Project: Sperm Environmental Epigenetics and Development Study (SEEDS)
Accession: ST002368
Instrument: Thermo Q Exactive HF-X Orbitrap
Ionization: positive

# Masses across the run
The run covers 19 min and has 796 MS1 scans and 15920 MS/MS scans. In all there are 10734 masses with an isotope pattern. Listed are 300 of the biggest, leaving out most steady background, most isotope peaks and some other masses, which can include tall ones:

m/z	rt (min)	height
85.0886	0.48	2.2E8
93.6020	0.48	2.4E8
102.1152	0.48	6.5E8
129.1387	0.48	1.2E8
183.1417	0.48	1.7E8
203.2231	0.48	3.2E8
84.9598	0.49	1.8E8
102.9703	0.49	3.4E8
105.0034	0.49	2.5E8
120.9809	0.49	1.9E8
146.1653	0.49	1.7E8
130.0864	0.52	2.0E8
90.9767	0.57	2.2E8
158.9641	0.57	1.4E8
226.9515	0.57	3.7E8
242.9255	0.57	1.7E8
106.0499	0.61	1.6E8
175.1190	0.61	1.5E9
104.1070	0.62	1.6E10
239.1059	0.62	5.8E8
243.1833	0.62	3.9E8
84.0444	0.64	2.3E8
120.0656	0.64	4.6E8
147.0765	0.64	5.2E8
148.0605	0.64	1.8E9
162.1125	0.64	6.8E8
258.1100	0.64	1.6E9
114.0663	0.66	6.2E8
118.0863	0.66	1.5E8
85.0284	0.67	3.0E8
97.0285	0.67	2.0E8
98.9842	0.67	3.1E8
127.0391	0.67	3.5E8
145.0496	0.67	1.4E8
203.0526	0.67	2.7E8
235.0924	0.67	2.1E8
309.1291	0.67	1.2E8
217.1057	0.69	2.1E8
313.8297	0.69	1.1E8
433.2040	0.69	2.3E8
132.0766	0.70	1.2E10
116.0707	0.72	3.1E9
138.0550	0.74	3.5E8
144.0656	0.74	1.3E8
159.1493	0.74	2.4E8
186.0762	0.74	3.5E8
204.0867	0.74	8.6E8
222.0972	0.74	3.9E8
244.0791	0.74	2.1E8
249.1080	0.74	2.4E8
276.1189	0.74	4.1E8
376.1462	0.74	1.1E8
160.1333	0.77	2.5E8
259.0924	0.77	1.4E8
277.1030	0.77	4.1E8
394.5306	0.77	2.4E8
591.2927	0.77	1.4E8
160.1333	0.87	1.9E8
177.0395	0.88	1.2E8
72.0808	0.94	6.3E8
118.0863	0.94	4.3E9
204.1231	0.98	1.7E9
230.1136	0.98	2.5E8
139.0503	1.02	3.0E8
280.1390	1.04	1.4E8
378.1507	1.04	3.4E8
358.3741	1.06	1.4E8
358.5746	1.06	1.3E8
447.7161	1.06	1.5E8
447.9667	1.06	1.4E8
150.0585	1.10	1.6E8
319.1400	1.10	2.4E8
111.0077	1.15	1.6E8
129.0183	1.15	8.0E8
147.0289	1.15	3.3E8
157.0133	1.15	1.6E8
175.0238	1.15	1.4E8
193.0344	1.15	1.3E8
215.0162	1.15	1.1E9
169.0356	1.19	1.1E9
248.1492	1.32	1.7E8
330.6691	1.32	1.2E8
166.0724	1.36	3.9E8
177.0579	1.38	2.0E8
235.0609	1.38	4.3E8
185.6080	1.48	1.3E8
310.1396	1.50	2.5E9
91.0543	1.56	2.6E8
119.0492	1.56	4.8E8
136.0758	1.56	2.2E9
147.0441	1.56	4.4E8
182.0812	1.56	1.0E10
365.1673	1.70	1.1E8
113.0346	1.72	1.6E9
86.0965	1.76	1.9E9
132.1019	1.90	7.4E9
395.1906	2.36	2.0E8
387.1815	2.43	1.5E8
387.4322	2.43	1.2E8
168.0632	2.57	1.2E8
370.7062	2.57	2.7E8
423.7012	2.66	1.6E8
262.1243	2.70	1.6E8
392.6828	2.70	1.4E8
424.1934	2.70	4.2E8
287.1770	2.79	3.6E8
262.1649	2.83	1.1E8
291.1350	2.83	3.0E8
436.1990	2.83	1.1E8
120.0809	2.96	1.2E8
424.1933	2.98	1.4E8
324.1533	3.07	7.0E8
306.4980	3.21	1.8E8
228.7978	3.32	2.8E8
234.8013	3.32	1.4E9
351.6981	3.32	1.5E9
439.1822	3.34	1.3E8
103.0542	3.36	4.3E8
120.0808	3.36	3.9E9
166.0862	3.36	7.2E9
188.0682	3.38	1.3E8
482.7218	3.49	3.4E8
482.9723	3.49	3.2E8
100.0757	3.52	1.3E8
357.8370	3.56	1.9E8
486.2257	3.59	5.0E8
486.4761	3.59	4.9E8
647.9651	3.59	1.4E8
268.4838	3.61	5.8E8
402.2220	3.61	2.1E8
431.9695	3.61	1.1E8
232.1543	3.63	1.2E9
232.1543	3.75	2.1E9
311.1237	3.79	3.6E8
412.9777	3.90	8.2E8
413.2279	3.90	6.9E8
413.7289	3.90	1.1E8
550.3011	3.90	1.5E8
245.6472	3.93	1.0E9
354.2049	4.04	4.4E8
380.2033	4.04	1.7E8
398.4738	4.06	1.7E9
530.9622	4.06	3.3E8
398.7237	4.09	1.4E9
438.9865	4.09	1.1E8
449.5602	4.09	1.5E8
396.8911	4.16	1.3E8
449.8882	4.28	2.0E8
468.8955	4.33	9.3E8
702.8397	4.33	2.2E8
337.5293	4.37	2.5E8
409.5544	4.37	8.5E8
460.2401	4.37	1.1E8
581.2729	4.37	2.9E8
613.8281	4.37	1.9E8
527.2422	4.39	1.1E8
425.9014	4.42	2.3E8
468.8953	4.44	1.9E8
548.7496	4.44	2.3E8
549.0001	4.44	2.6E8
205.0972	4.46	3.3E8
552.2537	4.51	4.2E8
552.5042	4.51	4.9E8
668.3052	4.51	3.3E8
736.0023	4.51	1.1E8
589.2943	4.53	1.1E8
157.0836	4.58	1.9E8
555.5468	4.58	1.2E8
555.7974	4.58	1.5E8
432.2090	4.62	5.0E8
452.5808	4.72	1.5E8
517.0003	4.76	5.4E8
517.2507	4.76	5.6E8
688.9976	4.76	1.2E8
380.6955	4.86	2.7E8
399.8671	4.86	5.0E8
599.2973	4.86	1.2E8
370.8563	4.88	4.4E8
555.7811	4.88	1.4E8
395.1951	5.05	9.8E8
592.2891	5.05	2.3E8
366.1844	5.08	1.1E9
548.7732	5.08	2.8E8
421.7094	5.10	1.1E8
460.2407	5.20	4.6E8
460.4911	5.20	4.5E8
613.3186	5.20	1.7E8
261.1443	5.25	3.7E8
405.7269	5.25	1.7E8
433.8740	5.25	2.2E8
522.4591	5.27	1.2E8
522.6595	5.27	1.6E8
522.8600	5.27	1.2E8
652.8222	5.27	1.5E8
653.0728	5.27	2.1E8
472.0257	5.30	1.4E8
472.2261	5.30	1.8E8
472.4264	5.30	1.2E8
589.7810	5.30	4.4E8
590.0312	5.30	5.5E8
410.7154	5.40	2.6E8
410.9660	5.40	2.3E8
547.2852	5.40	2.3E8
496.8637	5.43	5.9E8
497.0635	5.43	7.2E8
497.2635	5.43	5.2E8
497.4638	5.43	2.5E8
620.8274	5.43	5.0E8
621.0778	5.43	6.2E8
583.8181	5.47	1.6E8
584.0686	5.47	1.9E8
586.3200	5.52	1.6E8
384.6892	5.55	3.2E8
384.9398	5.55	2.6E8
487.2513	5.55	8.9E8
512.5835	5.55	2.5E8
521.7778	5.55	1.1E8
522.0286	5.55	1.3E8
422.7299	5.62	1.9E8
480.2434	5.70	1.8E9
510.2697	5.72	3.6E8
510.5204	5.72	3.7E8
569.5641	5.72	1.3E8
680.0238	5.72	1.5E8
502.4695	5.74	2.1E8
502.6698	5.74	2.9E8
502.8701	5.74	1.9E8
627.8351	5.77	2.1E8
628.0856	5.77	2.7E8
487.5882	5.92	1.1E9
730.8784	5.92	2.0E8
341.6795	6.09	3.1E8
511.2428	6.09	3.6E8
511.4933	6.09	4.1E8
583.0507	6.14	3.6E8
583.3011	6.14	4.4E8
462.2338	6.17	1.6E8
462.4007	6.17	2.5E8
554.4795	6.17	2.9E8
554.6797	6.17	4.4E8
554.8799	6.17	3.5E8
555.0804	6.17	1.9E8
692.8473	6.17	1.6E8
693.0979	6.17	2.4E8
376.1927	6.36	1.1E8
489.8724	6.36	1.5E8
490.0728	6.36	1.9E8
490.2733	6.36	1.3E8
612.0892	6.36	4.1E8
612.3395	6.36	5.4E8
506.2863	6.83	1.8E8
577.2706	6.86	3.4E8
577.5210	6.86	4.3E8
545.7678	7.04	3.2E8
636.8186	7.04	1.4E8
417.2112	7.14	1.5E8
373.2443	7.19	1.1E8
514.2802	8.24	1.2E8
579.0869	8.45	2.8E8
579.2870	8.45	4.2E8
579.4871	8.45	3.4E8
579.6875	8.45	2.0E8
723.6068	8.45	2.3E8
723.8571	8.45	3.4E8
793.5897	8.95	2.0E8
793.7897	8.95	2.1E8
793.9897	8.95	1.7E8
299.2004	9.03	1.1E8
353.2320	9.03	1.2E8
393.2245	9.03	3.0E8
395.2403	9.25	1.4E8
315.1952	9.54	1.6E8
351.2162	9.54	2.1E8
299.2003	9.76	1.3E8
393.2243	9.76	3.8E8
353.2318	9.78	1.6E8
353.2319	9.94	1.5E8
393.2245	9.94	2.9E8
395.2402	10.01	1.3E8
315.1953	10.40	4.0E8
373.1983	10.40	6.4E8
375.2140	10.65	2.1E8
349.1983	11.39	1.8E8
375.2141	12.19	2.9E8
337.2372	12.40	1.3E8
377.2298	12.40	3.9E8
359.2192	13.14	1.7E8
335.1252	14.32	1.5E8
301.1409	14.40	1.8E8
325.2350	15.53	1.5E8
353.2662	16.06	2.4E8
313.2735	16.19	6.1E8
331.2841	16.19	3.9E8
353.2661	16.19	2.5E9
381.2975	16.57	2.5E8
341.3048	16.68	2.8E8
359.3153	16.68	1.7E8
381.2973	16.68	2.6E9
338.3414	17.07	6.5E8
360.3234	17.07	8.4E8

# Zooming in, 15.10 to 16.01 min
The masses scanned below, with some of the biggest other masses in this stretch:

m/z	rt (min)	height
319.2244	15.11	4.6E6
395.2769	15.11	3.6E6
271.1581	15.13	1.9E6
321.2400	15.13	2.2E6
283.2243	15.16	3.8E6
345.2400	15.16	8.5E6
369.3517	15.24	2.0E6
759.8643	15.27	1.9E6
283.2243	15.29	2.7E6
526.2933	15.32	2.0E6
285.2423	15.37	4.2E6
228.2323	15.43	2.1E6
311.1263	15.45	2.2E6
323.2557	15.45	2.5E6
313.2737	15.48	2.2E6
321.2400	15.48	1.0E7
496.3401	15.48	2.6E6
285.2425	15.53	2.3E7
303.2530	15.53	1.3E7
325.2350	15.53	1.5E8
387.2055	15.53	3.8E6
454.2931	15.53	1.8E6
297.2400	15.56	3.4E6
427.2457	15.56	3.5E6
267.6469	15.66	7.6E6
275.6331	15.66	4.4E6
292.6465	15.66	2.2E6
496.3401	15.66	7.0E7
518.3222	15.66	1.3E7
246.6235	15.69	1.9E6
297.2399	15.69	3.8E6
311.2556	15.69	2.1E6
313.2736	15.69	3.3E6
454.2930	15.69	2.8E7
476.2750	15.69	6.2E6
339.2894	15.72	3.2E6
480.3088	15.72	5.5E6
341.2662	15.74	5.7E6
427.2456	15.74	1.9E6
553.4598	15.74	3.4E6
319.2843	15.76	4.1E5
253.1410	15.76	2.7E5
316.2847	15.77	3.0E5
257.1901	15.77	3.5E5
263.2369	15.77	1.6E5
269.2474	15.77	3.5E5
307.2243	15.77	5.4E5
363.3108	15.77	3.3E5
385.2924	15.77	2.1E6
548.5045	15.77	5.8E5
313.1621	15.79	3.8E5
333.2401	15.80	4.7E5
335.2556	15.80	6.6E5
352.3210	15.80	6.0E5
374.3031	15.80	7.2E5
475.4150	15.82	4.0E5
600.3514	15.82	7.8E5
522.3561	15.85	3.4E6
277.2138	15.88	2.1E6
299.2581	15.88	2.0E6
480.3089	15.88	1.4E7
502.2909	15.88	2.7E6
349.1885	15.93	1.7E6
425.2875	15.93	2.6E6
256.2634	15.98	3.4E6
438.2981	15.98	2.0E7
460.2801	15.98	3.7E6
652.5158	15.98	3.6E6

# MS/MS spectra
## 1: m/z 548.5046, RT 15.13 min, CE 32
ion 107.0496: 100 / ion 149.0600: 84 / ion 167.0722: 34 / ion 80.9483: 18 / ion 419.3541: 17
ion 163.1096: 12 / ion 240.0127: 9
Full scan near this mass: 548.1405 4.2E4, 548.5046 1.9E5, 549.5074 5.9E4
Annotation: Likely Irganox 1076, CCCCCCCCCCCCCCCCCCOC(=O)CCc1cc(C(C)(C)C)c(O)c(C(C)(C)C)c1 or a close isomer (C35H62O3, [M+NH4]+). Confidence 0.81.
Peak assignments:
m/z 149.0600 C9H9O2+
m/z 107.0496 C7H7O+

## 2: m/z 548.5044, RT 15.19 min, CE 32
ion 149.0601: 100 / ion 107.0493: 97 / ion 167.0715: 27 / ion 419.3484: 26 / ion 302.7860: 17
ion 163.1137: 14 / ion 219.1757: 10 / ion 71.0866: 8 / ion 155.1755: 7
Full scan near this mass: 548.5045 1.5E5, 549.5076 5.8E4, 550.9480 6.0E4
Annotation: [M+NH4]+ of C35H62O3; a weak lead is Irganox 1076, CCCCCCCCCCCCCCCCCCOC(=O)CCc1cc(C(C)(C)C)c(O)c(C(C)(C)C)c1 or something close to it. Confidence 0.60. Likely class: Fatty Acyls. This scan alone may not settle the call.
Peak assignments:
m/z 149.0601 C9H9O2+
m/z 107.0493 C7H7O+

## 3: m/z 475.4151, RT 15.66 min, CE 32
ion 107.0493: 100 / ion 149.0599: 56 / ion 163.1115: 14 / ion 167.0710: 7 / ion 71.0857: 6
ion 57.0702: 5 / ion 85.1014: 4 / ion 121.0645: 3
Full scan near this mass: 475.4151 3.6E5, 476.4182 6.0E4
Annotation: Likely octadecyl 3-(3-tert-butyl-4-hydroxyphenyl)propanoate, CCCCCCCCCCCCCCCCCCOC(=O)CCc1ccc(O)c(C(C)(C)C)c1 or a close isomer (C31H54O3, [M+H]+). Confidence 0.71. Likely class: Fatty Acyls.
Peak assignments:
m/z 167.0710 C9H11O3+
m/z 163.1115 C11H15O+
m/z 149.0599 C9H9O2+
m/z 107.0493 C7H7O+
m/z 71.0857 C5H11+
m/z 57.0702 C4H9+

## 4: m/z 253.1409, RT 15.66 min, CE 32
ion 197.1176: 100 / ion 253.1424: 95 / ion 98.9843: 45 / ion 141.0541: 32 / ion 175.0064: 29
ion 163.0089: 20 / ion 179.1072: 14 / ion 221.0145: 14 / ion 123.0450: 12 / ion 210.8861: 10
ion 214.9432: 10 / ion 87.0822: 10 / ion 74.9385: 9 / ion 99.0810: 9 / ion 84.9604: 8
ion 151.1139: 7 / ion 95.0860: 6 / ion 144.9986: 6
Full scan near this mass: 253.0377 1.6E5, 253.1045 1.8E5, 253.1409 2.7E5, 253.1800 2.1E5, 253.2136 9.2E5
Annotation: Ion formula probably C12H22NaO4+. Confidence 0.64. The spectrum may be mixed.
Structure candidates for C12H22O4 [M+Na]+, most likely first:
Dodecanedioic acid, O=C(O)CCCCCCCCCCC(=O)O (0.39)
none of these (0.61)
Peak assignments:
m/z 253.1424 precursor
m/z 197.1176 C11H17O3+
m/z 179.1072 C11H15O2+
m/z 141.0541 C7H9O3+
m/z 123.0450 C7H7O2+
m/z 99.0810 C6H11O+
m/z 95.0860 C7H11+

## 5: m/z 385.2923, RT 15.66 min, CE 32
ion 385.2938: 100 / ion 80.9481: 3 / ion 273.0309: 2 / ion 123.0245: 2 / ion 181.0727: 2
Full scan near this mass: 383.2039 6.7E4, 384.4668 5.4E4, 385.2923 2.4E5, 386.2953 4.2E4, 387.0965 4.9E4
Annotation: The ion is C20H42NaO5+. This ion alone may not settle the call.

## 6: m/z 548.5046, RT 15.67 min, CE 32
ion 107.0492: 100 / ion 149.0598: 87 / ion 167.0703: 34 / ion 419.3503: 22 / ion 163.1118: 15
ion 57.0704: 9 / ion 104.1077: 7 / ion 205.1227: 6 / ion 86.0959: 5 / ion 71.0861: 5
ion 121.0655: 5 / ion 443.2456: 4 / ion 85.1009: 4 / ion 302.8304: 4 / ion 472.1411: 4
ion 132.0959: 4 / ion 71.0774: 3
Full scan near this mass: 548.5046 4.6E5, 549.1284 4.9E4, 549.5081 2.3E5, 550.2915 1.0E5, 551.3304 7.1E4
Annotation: Likely Irganox 1076, CCCCCCCCCCCCCCCCCCOC(=O)CCc1cc(C(C)(C)C)c(O)c(C(C)(C)C)c1 or a close isomer (C35H62O3, [M+NH4]+). Confidence 0.82.
Peak assignments:
m/z 205.1227 C13H17O2+
m/z 167.0703 C9H11O3+
m/z 163.1118 C11H15O+
m/z 149.0598 C9H9O2+
m/z 121.0655 C8H9O+
m/z 107.0492 C7H7O+
m/z 85.1009 C6H13+
m/z 71.0861 C5H11+
m/z 57.0704 C4H9+

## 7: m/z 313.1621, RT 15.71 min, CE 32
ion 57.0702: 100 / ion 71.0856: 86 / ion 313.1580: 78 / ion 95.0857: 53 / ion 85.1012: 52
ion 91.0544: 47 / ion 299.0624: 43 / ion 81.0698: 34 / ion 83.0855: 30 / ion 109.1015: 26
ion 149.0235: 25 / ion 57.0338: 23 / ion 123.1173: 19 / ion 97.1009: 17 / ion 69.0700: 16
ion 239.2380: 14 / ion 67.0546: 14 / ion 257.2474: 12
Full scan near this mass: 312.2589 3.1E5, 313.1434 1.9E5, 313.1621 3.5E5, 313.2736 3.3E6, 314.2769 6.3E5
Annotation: Likely siloxane background ion. This scan alone may not settle the call. Confidence 0.93. The spectrum may be mixed.

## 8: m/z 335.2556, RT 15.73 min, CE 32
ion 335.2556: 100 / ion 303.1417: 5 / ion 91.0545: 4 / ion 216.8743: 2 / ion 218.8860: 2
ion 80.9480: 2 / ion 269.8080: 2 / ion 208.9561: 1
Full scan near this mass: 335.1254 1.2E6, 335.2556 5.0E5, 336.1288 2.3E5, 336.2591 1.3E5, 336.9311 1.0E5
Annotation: Ion formula probably C19H36NaO3+. This ion alone may not settle the call. The spectrum may be mixed.

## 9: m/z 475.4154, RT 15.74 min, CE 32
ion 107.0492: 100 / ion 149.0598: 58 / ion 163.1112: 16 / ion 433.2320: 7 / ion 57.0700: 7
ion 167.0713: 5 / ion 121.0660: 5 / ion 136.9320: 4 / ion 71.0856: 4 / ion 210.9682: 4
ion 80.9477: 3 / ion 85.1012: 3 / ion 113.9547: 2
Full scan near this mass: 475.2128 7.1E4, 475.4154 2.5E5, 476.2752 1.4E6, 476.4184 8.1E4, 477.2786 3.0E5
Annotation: Likely octadecyl 3-(3-tert-butyl-4-hydroxyphenyl)propanoate, CCCCCCCCCCCCCCCCCCOC(=O)CCc1ccc(O)c(C(C)(C)C)c1 or a close isomer (C31H54O3, [M+H]+). Confidence 0.71.
Peak assignments:
m/z 167.0713 C9H11O3+
m/z 163.1112 C11H15O+
m/z 149.0598 C9H9O2+
m/z 107.0492 C7H7O+
m/z 57.0700 C4H9+

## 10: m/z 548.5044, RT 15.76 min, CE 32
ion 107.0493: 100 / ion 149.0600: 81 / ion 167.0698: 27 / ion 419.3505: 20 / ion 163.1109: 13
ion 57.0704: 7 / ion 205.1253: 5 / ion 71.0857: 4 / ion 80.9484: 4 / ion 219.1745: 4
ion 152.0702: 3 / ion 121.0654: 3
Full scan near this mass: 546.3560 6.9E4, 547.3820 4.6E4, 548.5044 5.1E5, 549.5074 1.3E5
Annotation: Likely Irganox 1076, CCCCCCCCCCCCCCCCCCOC(=O)CCc1cc(C(C)(C)C)c(O)c(C(C)(C)C)c1 or a close isomer (C35H62O3, [M+NH4]+). Confidence 0.83.
Peak assignments:
m/z 167.0698 C9H11O3+
m/z 149.0600 C9H9O2+
m/z 107.0493 C7H7O+
m/z 71.0857 C5H11+
m/z 57.0704 C4H9+

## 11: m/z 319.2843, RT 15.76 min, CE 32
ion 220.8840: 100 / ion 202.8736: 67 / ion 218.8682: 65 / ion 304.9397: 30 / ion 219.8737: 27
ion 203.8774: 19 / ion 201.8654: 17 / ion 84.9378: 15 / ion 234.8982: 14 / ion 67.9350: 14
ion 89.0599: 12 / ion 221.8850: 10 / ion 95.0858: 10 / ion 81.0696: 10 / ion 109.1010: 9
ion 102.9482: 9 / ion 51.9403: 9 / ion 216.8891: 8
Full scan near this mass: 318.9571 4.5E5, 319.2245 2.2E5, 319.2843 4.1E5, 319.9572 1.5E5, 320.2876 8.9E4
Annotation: Ion formula probably C18H39O4+. The call may need more than this one scan. Much of the strong signal is not assigned to this ion. The spectrum may be mixed.

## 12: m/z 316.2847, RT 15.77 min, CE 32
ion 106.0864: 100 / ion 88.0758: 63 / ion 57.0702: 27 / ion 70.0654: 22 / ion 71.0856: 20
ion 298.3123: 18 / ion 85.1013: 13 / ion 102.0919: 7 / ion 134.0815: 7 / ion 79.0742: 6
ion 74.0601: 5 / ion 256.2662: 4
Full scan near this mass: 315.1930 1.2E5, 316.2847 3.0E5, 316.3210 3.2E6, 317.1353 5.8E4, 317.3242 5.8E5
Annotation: Ion C18H38NO3+, likely [M+H]+ of C18H37NO3; structure open. Confidence 0.71. The spectrum may be mixed.
Structure candidates for C18H37NO3 [M+H]+, most likely first:
N,N-bis(2-hydroxyethyl)tetradecanamide, CCCCCCCCCCCCCC(=O)N(CCO)CCO (0.25)
none of these (0.75)
Peak assignments:
m/z 134.0815 C5H12NO3+
m/z 106.0864 C4H12NO2+
m/z 102.0919 C5H12NO+
m/z 88.0758 C4H10NO+
m/z 85.1013 C6H13+
m/z 74.0601 C3H8NO+
m/z 71.0856 C5H11+
m/z 70.0654 C4H8N+
m/z 57.0702 C4H9+

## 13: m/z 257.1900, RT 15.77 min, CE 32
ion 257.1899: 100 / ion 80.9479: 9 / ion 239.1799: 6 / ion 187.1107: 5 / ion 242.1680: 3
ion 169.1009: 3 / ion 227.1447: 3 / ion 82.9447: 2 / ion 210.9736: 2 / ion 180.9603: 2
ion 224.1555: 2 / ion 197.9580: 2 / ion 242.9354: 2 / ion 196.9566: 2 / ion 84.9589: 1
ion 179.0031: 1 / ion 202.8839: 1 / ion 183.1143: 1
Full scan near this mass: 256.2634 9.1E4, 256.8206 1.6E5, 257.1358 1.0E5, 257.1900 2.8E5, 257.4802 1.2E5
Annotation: Ion formula probably C18H25O+. The spectrum may be mixed.

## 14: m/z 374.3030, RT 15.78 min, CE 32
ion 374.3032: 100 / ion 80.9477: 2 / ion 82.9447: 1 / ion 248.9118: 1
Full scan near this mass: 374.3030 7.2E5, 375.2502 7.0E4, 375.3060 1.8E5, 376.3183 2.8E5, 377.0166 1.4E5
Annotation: The ion is C22H41NNaO2+. This ion alone may not settle the call.

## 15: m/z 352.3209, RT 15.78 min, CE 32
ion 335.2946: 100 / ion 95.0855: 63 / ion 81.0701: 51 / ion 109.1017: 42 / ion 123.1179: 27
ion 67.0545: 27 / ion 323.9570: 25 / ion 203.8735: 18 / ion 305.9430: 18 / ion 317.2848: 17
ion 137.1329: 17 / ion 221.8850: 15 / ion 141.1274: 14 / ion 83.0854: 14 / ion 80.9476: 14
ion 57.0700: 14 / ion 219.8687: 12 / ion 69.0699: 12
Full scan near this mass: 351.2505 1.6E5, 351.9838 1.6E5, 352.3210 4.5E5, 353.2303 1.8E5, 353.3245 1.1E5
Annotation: Ion C22H42NO2+, likely [M+NH4]+ of C22H38O2; structure open. Confidence 0.87. Likely class: Fatty Acyls.
Peak assignments:
m/z 335.2946 C22H39O2+
m/z 317.2848 C22H37O+
m/z 141.1274 C9H17O+
m/z 137.1329 C10H17+
m/z 123.1179 C9H15+
m/z 109.1017 C8H13+
m/z 95.0855 C7H11+
m/z 83.0854 C6H11+
m/z 81.0701 C6H9+
m/z 69.0699 C5H9+
m/z 67.0545 C5H7+
m/z 57.0700 C4H9+

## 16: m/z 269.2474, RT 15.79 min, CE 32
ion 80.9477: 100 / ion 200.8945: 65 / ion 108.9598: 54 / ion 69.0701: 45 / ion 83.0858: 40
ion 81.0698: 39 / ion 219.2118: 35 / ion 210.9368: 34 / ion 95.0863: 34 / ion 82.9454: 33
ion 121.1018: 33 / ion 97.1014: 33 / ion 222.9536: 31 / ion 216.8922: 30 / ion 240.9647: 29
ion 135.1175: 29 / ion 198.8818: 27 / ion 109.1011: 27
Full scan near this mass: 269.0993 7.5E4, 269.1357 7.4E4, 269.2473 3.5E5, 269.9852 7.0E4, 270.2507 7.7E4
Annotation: Low-mass fragments fit 109.1011 C8H13+, 97.1014 C7H13+, 83.0858 C6H11+, 81.0698 C6H9+, 69.0701 C5H9+. Formula: undetermined. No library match. The spectrum may be mixed.

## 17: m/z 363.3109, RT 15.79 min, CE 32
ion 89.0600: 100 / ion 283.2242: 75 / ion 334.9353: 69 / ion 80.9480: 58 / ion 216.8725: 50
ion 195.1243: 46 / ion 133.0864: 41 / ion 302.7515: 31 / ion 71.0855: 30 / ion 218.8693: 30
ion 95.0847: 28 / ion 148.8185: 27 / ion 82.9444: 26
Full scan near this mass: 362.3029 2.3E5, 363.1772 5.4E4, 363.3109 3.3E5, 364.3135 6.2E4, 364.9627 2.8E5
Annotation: Likely 3,6,9,12-Tetraoxatetracosan-1-ol, CCCCCCCCCCCCOCCOCCOCCOCCO or a close isomer (C20H42O5, [M+H]+).

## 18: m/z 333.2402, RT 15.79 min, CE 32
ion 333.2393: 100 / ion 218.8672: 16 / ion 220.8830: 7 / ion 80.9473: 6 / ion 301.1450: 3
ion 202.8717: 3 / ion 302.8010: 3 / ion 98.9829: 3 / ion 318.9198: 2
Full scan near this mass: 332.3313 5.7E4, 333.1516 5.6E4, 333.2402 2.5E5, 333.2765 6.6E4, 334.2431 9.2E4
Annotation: Ion formula probably C19H34NaO3+. This ion alone may not settle the call.

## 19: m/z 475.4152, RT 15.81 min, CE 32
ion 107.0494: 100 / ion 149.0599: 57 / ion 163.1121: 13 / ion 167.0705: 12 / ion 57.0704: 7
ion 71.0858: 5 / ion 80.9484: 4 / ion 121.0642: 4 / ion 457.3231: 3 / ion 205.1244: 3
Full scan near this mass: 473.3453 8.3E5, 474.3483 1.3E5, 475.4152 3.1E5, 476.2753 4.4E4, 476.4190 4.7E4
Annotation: Likely octadecyl 3-(3-tert-butyl-4-hydroxyphenyl)propanoate, CCCCCCCCCCCCCCCCCCOC(=O)CCc1ccc(O)c(C(C)(C)C)c1 or a close isomer (C31H54O3, [M+H]+). Confidence 0.71.
Peak assignments:
m/z 167.0705 C9H11O3+
m/z 163.1121 C11H15O+
m/z 149.0599 C9H9O2+
m/z 107.0494 C7H7O+
m/z 71.0858 C5H11+
m/z 57.0704 C4H9+

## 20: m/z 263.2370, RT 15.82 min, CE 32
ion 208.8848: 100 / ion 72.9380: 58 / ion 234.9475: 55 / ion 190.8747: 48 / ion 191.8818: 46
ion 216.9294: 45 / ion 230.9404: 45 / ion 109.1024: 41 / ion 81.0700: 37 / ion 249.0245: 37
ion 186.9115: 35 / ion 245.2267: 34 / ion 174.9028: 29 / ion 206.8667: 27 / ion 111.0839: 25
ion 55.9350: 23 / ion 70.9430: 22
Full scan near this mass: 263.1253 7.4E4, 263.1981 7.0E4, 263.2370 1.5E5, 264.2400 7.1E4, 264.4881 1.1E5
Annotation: Neutral losses: H2O to 245.2267. Low-mass fragments fit 81.0700 C6H9+. Formula: undetermined. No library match. The spectrum may be mixed.

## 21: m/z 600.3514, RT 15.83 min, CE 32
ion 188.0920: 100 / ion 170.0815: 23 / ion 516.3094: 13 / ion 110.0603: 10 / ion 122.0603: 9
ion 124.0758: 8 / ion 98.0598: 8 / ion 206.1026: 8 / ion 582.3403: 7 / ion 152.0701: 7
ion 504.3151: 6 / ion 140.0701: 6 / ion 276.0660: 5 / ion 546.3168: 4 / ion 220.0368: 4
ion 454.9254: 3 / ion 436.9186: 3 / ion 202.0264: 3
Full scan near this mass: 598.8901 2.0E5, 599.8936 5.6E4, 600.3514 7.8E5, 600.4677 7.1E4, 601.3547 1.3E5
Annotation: Low-mass fragments fit 170.0815 C8H12NO3+, 124.0758 C7H10NO+, 122.0603 C7H8NO+, 110.0603 C6H8NO+, 98.0598 C5H8NO+. Formula: undetermined. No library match.

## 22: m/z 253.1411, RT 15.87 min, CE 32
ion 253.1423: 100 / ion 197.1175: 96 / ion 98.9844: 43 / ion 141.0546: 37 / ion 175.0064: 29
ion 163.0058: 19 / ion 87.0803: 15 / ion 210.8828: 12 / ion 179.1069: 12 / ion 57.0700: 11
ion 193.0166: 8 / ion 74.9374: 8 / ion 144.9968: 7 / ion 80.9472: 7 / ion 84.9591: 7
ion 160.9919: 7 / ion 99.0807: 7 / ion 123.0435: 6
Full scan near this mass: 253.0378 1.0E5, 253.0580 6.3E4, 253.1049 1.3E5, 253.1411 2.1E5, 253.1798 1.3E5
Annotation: Ion formula probably C12H22NaO4+. Confidence 0.64. The spectrum may be mixed.
Structure candidates for C12H22O4 [M+Na]+, most likely first:
Dodecanedioic acid, O=C(O)CCCCCCCCCCC(=O)O (0.39)
none of these (0.61)
Peak assignments:
m/z 253.1423 precursor
m/z 197.1175 C11H17O3+
m/z 179.1069 C11H15O2+
m/z 141.0546 C7H9O3+
m/z 123.0435 C7H7O2+
m/z 99.0807 C6H11O+
m/z 87.0803 C5H11O+
m/z 57.0700 C4H9+

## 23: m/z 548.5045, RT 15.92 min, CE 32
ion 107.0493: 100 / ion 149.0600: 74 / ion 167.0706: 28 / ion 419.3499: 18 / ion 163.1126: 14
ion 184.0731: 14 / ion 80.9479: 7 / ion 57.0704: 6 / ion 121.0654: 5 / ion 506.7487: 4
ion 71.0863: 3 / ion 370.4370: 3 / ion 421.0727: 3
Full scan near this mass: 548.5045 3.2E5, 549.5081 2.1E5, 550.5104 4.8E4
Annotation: Likely Irganox 1076, CCCCCCCCCCCCCCCCCCOC(=O)CCc1cc(C(C)(C)C)c(O)c(C(C)(C)C)c1 or a close isomer (C35H62O3, [M+NH4]+). Confidence 0.81. Likely class: Fatty Acyls.
Peak assignments:
m/z 167.0706 C9H11O3+
m/z 163.1126 C11H15O+
m/z 149.0600 C9H9O2+
m/z 121.0654 C8H9O+
m/z 107.0493 C7H7O+
m/z 57.0704 C4H9+

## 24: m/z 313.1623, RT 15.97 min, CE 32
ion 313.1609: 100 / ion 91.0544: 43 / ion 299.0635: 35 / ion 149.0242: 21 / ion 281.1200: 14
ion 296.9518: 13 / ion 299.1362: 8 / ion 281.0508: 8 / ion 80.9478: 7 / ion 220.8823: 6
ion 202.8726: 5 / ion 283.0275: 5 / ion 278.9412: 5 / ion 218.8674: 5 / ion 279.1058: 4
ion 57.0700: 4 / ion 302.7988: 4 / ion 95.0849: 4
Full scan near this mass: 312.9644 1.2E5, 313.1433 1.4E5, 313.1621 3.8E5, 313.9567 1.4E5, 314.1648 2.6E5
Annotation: Low-mass fragments fit 91.0544 C7H7+, 57.0700 C4H9+. Formula: undetermined. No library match.

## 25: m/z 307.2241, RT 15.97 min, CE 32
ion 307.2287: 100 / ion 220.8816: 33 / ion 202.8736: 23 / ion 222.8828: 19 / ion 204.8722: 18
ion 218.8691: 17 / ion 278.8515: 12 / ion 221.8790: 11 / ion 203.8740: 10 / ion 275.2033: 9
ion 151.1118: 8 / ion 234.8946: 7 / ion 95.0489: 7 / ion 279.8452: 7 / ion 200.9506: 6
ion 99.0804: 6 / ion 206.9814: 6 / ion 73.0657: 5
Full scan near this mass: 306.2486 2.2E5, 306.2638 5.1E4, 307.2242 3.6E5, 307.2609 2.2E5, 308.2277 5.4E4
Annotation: Low-mass fragments fit 99.0804 C6H11O+, 95.0489 C6H7O+. Formula: undetermined. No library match.

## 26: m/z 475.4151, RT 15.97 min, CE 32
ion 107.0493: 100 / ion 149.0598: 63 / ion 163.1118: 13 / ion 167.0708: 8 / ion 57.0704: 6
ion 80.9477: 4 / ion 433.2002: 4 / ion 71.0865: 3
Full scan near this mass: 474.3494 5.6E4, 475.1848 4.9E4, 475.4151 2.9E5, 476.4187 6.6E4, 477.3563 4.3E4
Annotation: Likely octadecyl 3-(3-tert-butyl-4-hydroxyphenyl)propanoate, CCCCCCCCCCCCCCCCCCOC(=O)CCc1ccc(O)c(C(C)(C)C)c1 or a close isomer (C31H54O3, [M+H]+). Confidence 0.71. Likely class: Fatty Acyls.
Peak assignments:
m/z 167.0708 C9H11O3+
m/z 163.1118 C11H15O+
m/z 149.0598 C9H9O2+
m/z 107.0493 C7H7O+
m/z 57.0704 C4H9+

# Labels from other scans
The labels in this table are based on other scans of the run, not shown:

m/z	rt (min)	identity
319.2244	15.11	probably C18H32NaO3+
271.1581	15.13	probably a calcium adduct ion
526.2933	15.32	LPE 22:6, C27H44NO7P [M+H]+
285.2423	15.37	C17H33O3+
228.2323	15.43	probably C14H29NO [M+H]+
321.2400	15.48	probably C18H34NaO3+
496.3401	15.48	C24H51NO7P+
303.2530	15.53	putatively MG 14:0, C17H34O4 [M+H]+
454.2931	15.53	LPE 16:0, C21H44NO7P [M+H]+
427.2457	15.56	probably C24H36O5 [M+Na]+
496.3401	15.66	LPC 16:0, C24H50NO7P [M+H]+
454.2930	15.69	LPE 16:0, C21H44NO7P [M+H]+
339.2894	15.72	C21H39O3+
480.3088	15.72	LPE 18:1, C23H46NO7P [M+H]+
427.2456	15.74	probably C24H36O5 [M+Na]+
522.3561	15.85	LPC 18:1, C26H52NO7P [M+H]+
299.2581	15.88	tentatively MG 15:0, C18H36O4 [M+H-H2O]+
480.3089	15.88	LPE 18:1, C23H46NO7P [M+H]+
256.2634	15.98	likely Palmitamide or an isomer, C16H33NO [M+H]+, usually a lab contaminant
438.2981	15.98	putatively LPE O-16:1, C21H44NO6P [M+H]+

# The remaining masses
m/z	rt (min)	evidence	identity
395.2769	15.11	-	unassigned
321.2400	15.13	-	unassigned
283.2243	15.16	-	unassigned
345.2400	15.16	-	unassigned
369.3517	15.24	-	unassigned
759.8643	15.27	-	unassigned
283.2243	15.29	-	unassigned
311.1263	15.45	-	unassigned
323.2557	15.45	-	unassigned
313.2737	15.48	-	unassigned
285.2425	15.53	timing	probably [M+H-H2O]+ of the molecule that gives 303.2530 (putatively MG 14:0)
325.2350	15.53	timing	probably [M+Na]+ of the molecule that gives 303.2530 (putatively MG 14:0)
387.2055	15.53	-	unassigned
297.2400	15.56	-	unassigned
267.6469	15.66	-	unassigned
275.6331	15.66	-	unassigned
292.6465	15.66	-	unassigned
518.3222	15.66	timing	probably [M+Na]+ of the molecule that gives 496.3401 (LPC 16:0)
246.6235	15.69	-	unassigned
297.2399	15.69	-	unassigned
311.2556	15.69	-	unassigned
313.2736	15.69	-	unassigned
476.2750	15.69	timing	probably [M+Na]+ of the molecule that gives 454.2930 (LPE 16:0)
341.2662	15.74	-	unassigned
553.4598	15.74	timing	probably [M+Na]+ of the molecule that gives 548.5045 (likely Irganox 1076 or an isomer), usually a lab contaminant
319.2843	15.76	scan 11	tentatively C18H39O4+ (the spectrum may be mixed)
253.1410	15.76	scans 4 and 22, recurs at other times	tentatively C12H22NaO4+ (the spectrum may be mixed) (perhaps background, or a peak's tail)
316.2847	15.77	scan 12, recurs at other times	probably C18H37NO3 [M+H]+ (the spectrum may be mixed) (perhaps background, or a peak's tail)
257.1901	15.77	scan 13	tentatively C18H25O+ (the spectrum may be mixed)
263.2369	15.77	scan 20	unassigned
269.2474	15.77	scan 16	unassigned
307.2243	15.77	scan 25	unassigned
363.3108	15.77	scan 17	likely 3,6,9,12-Tetraoxatetracosan-1-ol or an isomer, C20H42O5 [M+H]+, usually a lab contaminant
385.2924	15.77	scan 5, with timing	probably [M+Na]+ of the molecule that gives 363.3108 (likely 3,6,9,12-Tetraoxatetracosan-1-ol or an isomer), usually a lab contaminant
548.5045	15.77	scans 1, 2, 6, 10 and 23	likely Irganox 1076 or an isomer, C35H62O3 [M+NH4]+, usually a lab contaminant
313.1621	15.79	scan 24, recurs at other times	unassigned (perhaps background, or a peak's tail)
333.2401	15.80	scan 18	tentatively C19H34NaO3+
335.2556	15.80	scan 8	tentatively C19H36NaO3+ (the spectrum may be mixed)
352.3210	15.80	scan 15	probably C22H38O2 [M+NH4]+
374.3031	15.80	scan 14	probably C22H41NNaO2+
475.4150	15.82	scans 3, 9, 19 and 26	likely octadecyl 3-(3-tert-butyl-4-hydroxyphenyl)propanoate or an isomer, C31H54O3 [M+H]+, usually a lab contaminant
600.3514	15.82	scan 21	unassigned
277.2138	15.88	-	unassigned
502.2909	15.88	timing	probably [M+Na]+ of the molecule that gives 480.3089 (LPE 18:1)
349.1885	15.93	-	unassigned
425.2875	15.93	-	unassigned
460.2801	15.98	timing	probably [M+Na]+ of the molecule that gives 438.2981 (putatively LPE O-16:1)
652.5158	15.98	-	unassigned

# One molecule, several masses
- At 15.53 min, 3 masses probably come from one molecule, putatively MG 14:0 (C17H34O4): 303.2530 [M+H]+, 325.2350 [M+Na]+ and 285.2425 [M+H-H2O]+.
- At 15.66 min, 2 masses probably come from one molecule, LPC 16:0 (C24H50NO7P): 496.3401 [M+H]+ and 518.3222 [M+Na]+.
- At 15.69 min, 2 masses probably come from one molecule, LPE 16:0 (C21H44NO7P): 454.2930 [M+H]+ and 476.2750 [M+Na]+.
- At 15.77 min, 2 masses probably come from one molecule, likely Irganox 1076 or an isomer (C35H62O3), usually a lab contaminant: 548.5045 [M+NH4]+ and 553.4598 [M+Na]+.
- At 15.77 min, 2 masses probably come from one molecule, likely 3,6,9,12-Tetraoxatetracosan-1-ol or an isomer (C20H42O5), usually a lab contaminant: 363.3108 [M+H]+ and 385.2924 [M+Na]+.
- At 15.88 min, 2 masses probably come from one molecule, LPE 18:1 (C23H46NO7P): 480.3089 [M+H]+ and 502.2909 [M+Na]+.
- At 15.98 min, 2 masses probably come from one molecule, putatively LPE O-16:1 (C21H44NO6P): 438.2981 [M+H]+ and 460.2801 [M+Na]+.